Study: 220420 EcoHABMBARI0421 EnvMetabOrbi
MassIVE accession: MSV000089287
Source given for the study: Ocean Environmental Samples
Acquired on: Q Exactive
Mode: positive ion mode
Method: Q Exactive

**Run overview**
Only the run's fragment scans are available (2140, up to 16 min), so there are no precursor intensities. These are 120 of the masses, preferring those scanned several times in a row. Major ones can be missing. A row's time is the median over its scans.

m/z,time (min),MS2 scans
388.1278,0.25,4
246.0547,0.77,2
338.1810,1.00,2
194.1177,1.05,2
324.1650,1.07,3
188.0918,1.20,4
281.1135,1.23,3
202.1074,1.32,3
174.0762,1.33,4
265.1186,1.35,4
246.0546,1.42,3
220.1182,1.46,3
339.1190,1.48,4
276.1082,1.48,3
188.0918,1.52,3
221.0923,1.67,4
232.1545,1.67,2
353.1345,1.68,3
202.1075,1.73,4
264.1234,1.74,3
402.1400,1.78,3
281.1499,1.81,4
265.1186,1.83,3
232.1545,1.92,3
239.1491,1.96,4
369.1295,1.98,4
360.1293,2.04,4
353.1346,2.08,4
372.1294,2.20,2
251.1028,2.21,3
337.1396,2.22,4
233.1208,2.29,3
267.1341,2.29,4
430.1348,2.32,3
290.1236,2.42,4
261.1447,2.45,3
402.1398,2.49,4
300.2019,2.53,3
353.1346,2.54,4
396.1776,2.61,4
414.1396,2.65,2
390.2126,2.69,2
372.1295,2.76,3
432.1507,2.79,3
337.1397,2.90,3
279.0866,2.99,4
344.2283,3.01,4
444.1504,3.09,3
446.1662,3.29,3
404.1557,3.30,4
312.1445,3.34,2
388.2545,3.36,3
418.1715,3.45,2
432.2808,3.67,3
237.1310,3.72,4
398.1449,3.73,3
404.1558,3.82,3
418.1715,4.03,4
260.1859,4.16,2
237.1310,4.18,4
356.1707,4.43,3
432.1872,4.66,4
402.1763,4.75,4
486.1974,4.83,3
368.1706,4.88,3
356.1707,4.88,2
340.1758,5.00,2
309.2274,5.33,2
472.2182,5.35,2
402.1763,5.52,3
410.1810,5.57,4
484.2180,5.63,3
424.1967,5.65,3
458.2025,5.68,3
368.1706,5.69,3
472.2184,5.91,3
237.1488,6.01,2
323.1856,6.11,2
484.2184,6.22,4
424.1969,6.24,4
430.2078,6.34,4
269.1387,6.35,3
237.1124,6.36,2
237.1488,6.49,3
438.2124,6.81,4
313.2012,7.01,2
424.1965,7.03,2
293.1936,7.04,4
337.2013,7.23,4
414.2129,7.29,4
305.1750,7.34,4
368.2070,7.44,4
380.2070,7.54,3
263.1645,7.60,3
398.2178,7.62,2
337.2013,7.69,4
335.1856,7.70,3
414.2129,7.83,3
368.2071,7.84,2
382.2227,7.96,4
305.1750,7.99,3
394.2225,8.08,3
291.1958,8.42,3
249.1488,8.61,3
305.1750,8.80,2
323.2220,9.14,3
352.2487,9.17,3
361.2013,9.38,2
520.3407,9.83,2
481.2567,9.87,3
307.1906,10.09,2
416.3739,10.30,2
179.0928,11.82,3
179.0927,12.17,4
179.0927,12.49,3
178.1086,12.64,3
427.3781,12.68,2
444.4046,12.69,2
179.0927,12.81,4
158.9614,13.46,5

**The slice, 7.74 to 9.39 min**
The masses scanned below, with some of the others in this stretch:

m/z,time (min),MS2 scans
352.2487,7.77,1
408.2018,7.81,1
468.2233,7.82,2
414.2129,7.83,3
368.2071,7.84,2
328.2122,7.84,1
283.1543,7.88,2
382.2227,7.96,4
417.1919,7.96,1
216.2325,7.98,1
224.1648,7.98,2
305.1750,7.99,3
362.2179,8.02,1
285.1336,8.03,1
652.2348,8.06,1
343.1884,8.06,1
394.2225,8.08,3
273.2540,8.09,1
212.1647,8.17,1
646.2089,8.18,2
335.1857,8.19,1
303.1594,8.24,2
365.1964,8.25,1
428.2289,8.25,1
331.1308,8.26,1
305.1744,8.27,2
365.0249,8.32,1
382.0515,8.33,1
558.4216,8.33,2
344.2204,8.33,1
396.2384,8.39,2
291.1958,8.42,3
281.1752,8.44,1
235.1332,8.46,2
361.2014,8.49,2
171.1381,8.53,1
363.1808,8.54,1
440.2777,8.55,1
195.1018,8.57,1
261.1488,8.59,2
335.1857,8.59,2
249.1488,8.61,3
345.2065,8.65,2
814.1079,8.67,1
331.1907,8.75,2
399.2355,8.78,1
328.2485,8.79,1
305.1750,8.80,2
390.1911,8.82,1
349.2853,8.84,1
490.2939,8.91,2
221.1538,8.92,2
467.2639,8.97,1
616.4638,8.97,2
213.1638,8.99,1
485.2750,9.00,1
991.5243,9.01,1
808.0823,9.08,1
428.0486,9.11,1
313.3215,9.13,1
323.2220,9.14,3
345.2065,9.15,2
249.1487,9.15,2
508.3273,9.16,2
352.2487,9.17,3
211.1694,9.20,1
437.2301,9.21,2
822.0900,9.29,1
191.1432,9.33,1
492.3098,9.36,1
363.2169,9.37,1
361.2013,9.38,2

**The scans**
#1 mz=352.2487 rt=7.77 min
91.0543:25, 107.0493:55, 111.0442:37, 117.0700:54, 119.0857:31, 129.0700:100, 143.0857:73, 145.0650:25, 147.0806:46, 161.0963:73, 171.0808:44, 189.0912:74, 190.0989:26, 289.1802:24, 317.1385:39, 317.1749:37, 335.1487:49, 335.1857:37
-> Likely formula C20H30O4 ([M+NH4]+, ion C20H34NO4+). Estimated probability 0.84.
Fragment ions:
289.1802: C18H25O3+
190.0989: C12H14O2+•
189.0912: C12H13O2+
171.0808: C12H11O+
161.0963: C11H13O+
147.0806: C10H11O+
145.0650: C10H9O+
143.0857: C11H11+
129.0700: C10H9+
119.0857: C9H11+
117.0700: C9H9+
111.0442: C6H7O2+
107.0493: C7H7O+
91.0543: C7H7+

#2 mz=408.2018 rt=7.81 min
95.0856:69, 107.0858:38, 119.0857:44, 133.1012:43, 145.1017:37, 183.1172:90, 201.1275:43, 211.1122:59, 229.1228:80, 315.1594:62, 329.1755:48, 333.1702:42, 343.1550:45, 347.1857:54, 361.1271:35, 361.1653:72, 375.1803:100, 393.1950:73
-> Likely formula C21H26O7 ([M+NH4]+, ion C21H30NO7+). Estimated probability 0.95.
Chance of each structure for C21H26O7 [M+NH4]+:
C=C1C(=O)OC2C1C(OC(=O)C1=CC(OC)OC1)CC1(C)C(O)CCC(=C)C21 21%
other 79%
Fragment ions:
361.1653: C20H25O6+ (loss of CH5NO)
347.1857: C20H27O5+ (loss of CH3NO2)
343.1550: C20H23O5+
333.1702: C19H25O5+ (loss of C2H5NO2)
329.1755: C20H25O4+ (loss of CH5NO3)
315.1594: C19H23O4+ (loss of C2H7NO3)
229.1228: C15H17O2+
211.1122: C15H15O+
201.1275: C14H17O+
183.1172: C14H15+
145.1017: C11H13+
133.1012: C10H13+
119.0857: C9H11+
107.0858: C8H11+
95.0856: C7H11+

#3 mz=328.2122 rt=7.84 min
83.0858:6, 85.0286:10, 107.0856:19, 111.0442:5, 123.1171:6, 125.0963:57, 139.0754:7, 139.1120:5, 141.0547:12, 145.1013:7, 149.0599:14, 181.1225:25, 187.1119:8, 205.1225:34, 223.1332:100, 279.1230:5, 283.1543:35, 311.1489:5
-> Likely formula C17H26O5 ([M+NH4]+, ion C17H30NO5+). Estimated probability 0.86.
Fragment ions:
283.1543: C15H23O5+ (loss of C2H7N)
223.1332: C13H19O3+
181.1225: C11H17O2+
149.0599: C9H9O2+
145.1013: C11H13+
141.0547: C7H9O3+
139.1120: C9H15O+
139.0754: C8H11O2+
125.0963: C8H13O+
123.1171: C9H15+
111.0442: C6H7O2+
107.0856: C8H11+
85.0286: C4H5O2+
83.0858: C6H11+

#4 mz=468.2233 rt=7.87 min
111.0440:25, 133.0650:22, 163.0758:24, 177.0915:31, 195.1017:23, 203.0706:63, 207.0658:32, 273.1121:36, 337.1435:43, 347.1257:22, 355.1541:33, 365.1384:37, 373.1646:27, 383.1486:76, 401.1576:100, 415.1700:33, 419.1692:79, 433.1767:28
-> Likely formula C23H30O9 ([M+NH4]+, ion C23H34NO9+). Estimated probability 0.98.
Fragment ions:
419.1692: C22H27O8+
383.1486: C22H23O6+
373.1646: C21H25O6+
365.1384: C22H21O5+
355.1541: C21H23O5+
337.1435: C21H21O4+
273.1121: C16H17O4+
207.0658: C11H11O4+
203.0706: C12H11O3+
195.1017: C11H15O3+
177.0915: C11H13O2+
163.0758: C10H11O2+
133.0650: C9H9O+
111.0440: C6H7O2+

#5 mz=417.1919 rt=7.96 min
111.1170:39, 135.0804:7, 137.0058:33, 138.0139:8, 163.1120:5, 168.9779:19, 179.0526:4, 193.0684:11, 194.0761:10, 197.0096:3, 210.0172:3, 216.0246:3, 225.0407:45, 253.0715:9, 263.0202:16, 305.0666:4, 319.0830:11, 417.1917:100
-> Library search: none. Ranked ion formulas (unconfirmed): C24H33O2S2+, score 0.19. Low-mass fragments fit 163.1120 C11H15O+, 135.0804 C9H11O+, 111.1170 C8H15+.

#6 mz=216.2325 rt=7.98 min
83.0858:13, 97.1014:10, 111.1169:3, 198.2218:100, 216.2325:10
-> Tentatively the lipid SPB 13:0;O (C13H29NO, [M+H]+). Estimated probability 0.59.
Fragment ions:
216.2325: C13H30NO+ precursor
198.2218: C13H28N+ (loss of H2O)
97.1014: C7H13+
83.0858: C6H11+

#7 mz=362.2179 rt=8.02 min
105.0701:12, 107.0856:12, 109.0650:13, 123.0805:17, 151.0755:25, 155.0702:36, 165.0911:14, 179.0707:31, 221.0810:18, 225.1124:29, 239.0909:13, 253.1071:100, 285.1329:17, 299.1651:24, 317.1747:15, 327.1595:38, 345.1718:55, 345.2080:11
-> Tentative composition C17H32NO7+. Another ion of the same compound would help confirm this. Some main peaks are unassigned, so the spectrum may be mixed.

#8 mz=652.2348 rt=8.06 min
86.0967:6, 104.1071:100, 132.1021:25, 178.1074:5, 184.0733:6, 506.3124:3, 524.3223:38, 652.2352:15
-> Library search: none. No confident formula. Low-mass fragments fit 132.1021 C6H14NO2+, 104.1071 C5H14NO+, 86.0967 C5H12N+. Commonly read as 104.1071 (choline), though other structures fit.

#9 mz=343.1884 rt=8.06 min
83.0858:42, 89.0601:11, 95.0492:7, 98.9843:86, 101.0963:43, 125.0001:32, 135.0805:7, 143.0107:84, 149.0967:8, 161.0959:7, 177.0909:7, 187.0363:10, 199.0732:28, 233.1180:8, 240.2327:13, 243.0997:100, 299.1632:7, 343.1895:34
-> [M+H]+ of C14H31O7P; best candidate, uncertain: bis(2-butoxyethyl) 2-hydroxyethyl phosphate, CCCCOCCOP(=O)(OCCO)OCCOCCCC. Estimated probability 0.60.
Chance of each structure for C14H31O7P [M+H]+:
bis(2-butoxyethyl) 2-hydroxyethyl phosphate, CCCCOCCOP(=O)(OCCO)OCCOCCCC 60%
CCCCOCCOCCOP(=O)(O)OCCOCCCC (in silico) 5%
other 35%
Fragment ions:
343.1895: C14H32O7P+ precursor
243.0997: C8H20O6P+
199.0732: C6H16O5P+
187.0363: C4H12O6P+
177.0909: C11H13O2+
161.0959: C11H13O+
149.0967: C10H13O+
143.0107: C2H8O5P+
135.0805: C9H11O+
125.0001: C2H6O4P+
101.0963: C6H13O+
98.9843: H4O4P+
95.0492: C6H7O+
89.0601: C4H9O2+
83.0858: C6H11+

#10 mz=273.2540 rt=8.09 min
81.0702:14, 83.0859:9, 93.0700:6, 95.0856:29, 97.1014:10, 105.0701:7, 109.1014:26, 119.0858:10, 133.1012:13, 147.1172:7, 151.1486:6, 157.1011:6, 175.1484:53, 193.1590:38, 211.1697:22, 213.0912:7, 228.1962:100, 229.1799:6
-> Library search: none. Ranked ion formulas (unconfirmed): C15H33N2O2+, score 0.13. Precursor loses C2H7N to 228.1962. Low-mass fragments fit 151.1486 C11H19+, 109.1014 C8H13+, 97.1014 C7H13+, 95.0856 C7H11+, 83.0859 C6H11+, 81.0702 C6H9+.

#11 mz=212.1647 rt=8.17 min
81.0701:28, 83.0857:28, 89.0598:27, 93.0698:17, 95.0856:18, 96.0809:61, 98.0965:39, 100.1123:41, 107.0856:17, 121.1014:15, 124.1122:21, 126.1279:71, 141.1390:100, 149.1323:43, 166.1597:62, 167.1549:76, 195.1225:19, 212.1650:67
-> Ion formula C12H22NO2+; adduct and structure open. Estimated probability 0.99.
Fragment ions:
212.1650: C12H22NO2+ precursor
166.1597: C11H20N+ (loss of CH2O2)
149.1323: C11H17+ (loss of CH5NO2)
126.1279: C8H16N+ (loss of C4H6O2)
124.1122: C8H14N+ (loss of C4H8O2)
121.1014: C9H13+ (loss of C3H9NO2)
107.0856: C8H11+
100.1123: C6H14N+
98.0965: C6H12N+
96.0809: C6H10N+
95.0856: C7H11+
93.0698: C7H9+
83.0857: C6H11+
81.0701: C6H9+

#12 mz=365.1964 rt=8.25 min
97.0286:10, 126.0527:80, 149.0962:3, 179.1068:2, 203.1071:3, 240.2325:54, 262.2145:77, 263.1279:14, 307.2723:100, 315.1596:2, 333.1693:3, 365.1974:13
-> Ion formula C20H29O6+; adduct and structure open. This scan alone may not settle the call.

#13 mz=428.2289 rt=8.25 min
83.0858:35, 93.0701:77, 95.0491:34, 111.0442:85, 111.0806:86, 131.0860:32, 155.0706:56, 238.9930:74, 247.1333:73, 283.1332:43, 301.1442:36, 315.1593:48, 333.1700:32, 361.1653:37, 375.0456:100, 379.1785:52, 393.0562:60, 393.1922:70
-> Likely formula C21H30O8 ([M+NH4]+, ion C21H34NO8+). This scan alone may not settle the call. Estimated probability 0.89.
Fragment ions:
393.1922: C21H29O7+ (loss of H2O + NH3)
361.1653: C20H25O6+
333.1700: C19H25O5+
315.1593: C19H23O4+
301.1442: C18H21O4+
283.1332: C18H19O3+
247.1333: C15H19O3+
155.0706: C8H11O3+
131.0860: C10H11+
111.0806: C7H11O+
111.0442: C6H7O2+
95.0491: C6H7O+
93.0701: C7H9+
83.0858: C6H11+

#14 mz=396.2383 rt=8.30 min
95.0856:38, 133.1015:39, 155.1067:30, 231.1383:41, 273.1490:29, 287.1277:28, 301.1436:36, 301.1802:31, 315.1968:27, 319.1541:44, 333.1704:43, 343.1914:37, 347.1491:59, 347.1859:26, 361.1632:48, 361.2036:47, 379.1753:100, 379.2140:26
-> Likely formula C21H30O6 ([M+NH4]+, ion C21H34NO6+). Estimated probability 0.91.
Fragment ions:
347.1859: C20H27O5+
343.1914: C21H27O4+ (loss of 2 H2O + NH3)
333.1704: C19H25O5+
319.1541: C18H23O5+
315.1968: C20H27O3+
301.1802: C19H25O3+
301.1436: C18H21O4+
231.1383: C15H19O2+
155.1067: C9H15O2+
133.1015: C10H13+
95.0856: C7H11+

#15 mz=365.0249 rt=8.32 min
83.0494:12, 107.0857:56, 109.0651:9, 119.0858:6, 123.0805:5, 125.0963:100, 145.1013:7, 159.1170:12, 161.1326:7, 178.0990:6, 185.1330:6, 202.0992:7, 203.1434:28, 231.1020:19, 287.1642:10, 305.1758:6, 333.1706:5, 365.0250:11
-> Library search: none. No confident formula. Low-mass fragments fit 161.1326 C12H17+, 159.1170 C12H15+, 145.1013 C11H13+, 125.0963 C8H13O+, 123.0805 C8H11O+, 119.0858 C9H11+, 109.0651 C7H9O+, 107.0857 C8H11+, 83.0494 C5H7O+.

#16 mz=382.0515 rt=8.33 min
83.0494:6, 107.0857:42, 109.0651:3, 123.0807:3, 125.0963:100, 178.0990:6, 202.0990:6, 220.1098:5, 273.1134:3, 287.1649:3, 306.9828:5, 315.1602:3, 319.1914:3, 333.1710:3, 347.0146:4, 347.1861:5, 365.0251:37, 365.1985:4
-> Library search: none. Ranked ion formulas (unconfirmed): C10H18NNaO11P+, score 0.66; C17H17ClNO5S+, score 0.30. Top candidate: [M+Na]+ of C10H18NO11P. If C10H18NNaO11P+: fragments: 365.0251 C10H15NaO11P+, 306.9828 C7H9NaO10P+, 125.0963 C8H13O+, 107.0857 C8H11+, 83.0494 C5H7O+. Precursor loses NH3 to 365.0251.

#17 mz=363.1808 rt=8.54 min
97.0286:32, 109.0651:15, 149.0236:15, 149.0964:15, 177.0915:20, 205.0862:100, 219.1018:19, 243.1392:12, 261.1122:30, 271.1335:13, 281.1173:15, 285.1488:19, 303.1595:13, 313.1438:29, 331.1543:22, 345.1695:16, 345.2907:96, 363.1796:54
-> Likely formula C20H26O6 ([M+H]+, ion C20H27O6+). Estimated probability 0.90.
Chance of each structure for C20H26O6 [M+H]+:
Norcembrene 5, C=C(C)C1CC=C(C(=O)OC)CC(=O)CC2(C)CC(=O)C(CC(=O)C1)O2 30%
COC1(C(C)C)OC2CC3(C)OC(=CC3=O)C(C)=CC3OC(=O)C1(C)C32 3%
other 67%
Fragment ions:
363.1796: C20H27O6+ precursor
345.1695: C20H25O5+ (loss of H2O)
331.1543: C19H23O5+ (loss of CH4O)
313.1438: C19H21O4+
303.1595: C18H23O4+ (loss of C2H4O2)
285.1488: C18H21O3+ (loss of C2H6O3)
281.1173: C18H17O3+
271.1335: C17H19O3+ (loss of C3H8O3)
261.1122: C15H17O4+
243.1392: C16H19O2+
219.1018: C13H15O3+
205.0862: C12H13O3+
177.0915: C11H13O2+
149.0964: C10H13O+
149.0236: C8H5O3+
109.0651: C7H9O+
97.0286: C5H5O2+

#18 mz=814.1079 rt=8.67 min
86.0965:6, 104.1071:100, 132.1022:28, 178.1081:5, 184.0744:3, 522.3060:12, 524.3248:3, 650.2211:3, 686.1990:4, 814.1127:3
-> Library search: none. No confident formula. Low-mass fragments fit 132.1022 C6H14NO2+, 104.1071 C5H14NO+, 86.0965 C5H12N+. Commonly read as 104.1071 (choline), though other structures fit.

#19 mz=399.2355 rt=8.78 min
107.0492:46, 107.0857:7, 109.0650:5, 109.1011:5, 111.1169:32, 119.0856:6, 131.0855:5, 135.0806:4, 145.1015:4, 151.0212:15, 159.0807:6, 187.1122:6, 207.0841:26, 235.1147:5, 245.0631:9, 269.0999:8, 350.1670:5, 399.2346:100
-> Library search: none. Ranked ion formulas (unconfirmed): C25H35O2S+, score 0.87. If C25H35O2S+: fragments: 269.0999 C17H17OS+, 245.0631 C14H13O2S+, 235.1147 C14H19OS+, 207.0841 C12H15OS+, 187.1122 C13H15O+, 159.0807 C11H11O+, 151.0212 C8H7OS+, 145.1015 C11H13+, 135.0806 C9H11O+, 131.0855 C10H11+, 119.0856 C9H11+, 111.1169 C8H15+, 109.1011 C8H13+, 109.0650 C7H9O+, 107.0857 C8H11+, 107.0492 C7H7O+.

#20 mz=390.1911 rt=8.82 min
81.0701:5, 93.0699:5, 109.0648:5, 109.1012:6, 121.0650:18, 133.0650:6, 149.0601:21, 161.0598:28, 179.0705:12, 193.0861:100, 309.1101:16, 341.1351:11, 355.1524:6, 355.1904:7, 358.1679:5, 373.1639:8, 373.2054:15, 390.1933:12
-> Likely formula C21H24O6 ([M+NH4]+, ion C21H28NO6+). Estimated probability 0.76.
Fragment ions:
390.1933: C21H28NO6+ precursor
373.1639: C21H25O6+ (loss of NH3)
193.0861: C11H13O3+
179.0705: C10H11O3+
161.0598: C10H9O2+
149.0601: C9H9O2+
133.0650: C9H9O+
121.0650: C8H9O+
109.1012: C8H13+
109.0648: C7H9O+
93.0699: C7H9+
81.0701: C6H9+

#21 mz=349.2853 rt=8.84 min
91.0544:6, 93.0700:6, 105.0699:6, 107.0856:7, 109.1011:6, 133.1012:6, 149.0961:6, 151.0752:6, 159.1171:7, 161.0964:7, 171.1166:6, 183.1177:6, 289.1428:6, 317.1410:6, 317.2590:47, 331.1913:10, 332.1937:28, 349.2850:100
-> Tentative composition C21H37N2O2+. Estimated probability 0.72.
Fragment ions:
349.2850: C21H37N2O2+ precursor
317.2590: C20H33N2O+ (loss of CH4O)
183.1177: C14H15+
171.1166: C13H15+
161.0964: C11H13O+
159.1171: C12H15+
151.0752: C9H11O2+
149.0961: C10H13O+
133.1012: C10H13+
109.1011: C8H13+
107.0856: C8H11+
105.0699: C8H9+
93.0700: C7H9+
91.0544: C7H7+

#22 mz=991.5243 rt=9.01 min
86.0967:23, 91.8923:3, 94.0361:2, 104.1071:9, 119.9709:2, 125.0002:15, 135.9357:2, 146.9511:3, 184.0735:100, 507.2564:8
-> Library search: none. No confident formula. Low-mass fragments fit 104.1071 C5H14NO+, 86.0967 C5H12N+.

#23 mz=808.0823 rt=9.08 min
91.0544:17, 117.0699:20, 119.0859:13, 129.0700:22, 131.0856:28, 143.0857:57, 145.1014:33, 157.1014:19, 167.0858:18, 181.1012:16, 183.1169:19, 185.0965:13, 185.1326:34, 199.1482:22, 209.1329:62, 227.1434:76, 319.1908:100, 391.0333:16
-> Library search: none. No confident formula. Low-mass fragments fit 157.1014 C12H13+, 145.1014 C11H13+, 143.0857 C11H11+, 131.0856 C10H11+, 129.0700 C10H9+, 119.0859 C9H11+, 117.0699 C9H9+, 91.0544 C7H7+. Commonly read as 91.0544 (benzyl or tropylium), though other structures fit.

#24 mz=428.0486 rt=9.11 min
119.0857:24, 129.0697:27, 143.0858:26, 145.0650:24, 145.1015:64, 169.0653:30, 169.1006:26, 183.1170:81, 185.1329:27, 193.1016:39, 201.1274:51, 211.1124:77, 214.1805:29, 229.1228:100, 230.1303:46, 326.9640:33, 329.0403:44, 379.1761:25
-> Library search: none. Ranked ion formulas (unconfirmed): C19H20Cl2NO4S+, score 0.11. Low-mass fragments fit 145.1015 C11H13+, 143.0858 C11H11+, 129.0697 C10H9+, 119.0857 C9H11+.

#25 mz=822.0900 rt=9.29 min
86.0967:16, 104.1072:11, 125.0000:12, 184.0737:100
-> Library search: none. No confident formula. Low-mass fragments fit 104.1072 C5H14NO+, 86.0967 C5H12N+.

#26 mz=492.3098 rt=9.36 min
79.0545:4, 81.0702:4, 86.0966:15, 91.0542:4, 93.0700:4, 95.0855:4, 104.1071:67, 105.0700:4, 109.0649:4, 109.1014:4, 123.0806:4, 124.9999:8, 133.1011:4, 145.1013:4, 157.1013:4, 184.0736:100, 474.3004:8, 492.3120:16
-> [M+H]+ of LPC 16:2, C24H46NO7P (rule-based lipid annotation).
Fragment ions:
492.3120: C24H47NO7P+ precursor
184.0736: C5H15NO4P+
133.1011: C10H13+
124.9999: C2H6O4P+
104.1071: C5H14NO+
93.0700: C7H9+
91.0542: C7H7+
86.0966: C5H12N+
81.0702: C6H9+
79.0545: C6H7+

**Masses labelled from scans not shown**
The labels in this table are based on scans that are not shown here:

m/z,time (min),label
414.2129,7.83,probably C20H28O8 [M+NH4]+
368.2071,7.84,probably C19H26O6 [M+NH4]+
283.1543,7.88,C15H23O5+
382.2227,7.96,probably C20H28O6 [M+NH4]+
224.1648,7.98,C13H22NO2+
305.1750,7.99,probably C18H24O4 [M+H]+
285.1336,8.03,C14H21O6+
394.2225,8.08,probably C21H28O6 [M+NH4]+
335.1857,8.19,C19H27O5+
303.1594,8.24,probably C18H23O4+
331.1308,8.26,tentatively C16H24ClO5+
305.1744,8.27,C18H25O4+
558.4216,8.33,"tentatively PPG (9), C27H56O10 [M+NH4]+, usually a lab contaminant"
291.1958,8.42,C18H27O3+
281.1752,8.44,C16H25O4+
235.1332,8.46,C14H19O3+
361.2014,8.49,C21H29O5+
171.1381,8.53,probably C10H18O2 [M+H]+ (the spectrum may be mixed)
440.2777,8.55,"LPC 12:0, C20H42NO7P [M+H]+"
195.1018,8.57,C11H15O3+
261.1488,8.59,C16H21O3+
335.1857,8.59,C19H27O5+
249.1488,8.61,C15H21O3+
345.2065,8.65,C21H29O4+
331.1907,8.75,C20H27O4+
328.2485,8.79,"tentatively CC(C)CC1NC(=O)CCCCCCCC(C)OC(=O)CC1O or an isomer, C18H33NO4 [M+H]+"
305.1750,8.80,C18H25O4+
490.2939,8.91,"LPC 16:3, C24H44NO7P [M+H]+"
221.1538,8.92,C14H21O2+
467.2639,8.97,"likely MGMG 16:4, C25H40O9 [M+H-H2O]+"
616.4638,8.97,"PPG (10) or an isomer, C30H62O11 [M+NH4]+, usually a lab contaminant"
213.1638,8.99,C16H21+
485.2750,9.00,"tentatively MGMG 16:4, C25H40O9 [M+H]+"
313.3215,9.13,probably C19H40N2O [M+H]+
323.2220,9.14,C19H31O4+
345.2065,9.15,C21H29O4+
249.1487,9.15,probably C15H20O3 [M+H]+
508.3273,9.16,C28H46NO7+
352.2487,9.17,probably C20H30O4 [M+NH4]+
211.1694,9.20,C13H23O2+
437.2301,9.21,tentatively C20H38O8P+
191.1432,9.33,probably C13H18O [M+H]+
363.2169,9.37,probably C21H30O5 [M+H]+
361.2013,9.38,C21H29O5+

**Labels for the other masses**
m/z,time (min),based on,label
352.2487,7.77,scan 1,probably C20H30O4 [M+NH4]+
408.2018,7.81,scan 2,probably C21H26O7 [M+NH4]+
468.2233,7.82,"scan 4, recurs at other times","probably C23H30O9 [M+NH4]+ (perhaps background, or a peak's tail)"
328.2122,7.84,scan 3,probably C17H26O5 [M+NH4]+
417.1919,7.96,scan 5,unknown
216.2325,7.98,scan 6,"tentatively SPB 13:0;O, C13H29NO [M+H]+"
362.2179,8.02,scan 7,tentatively C17H32NO7+ (the spectrum may be mixed)
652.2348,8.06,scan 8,unknown
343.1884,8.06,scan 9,"tentatively bis(2-butoxyethyl) 2-hydroxyethyl phosphate, C14H31O7P [M+H]+, usually a lab contaminant"
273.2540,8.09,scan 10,unknown
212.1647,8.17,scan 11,C12H22NO2+
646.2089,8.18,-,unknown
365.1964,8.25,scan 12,probably C20H29O6+
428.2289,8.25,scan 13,probably C21H30O8 [M+NH4]+
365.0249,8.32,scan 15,unknown
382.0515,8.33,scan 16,unknown
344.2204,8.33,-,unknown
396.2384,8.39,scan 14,probably C21H30O6 [M+NH4]+
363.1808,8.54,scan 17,probably C20H26O6 [M+H]+
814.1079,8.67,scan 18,unknown
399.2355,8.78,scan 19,unknown
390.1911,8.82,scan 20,probably C21H24O6 [M+NH4]+
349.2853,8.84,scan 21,tentatively C21H37N2O2+
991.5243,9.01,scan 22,unknown
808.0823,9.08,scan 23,unknown
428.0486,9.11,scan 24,unknown
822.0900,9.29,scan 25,unknown
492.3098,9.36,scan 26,"LPC 16:2, C24H46NO7P [M+H]+"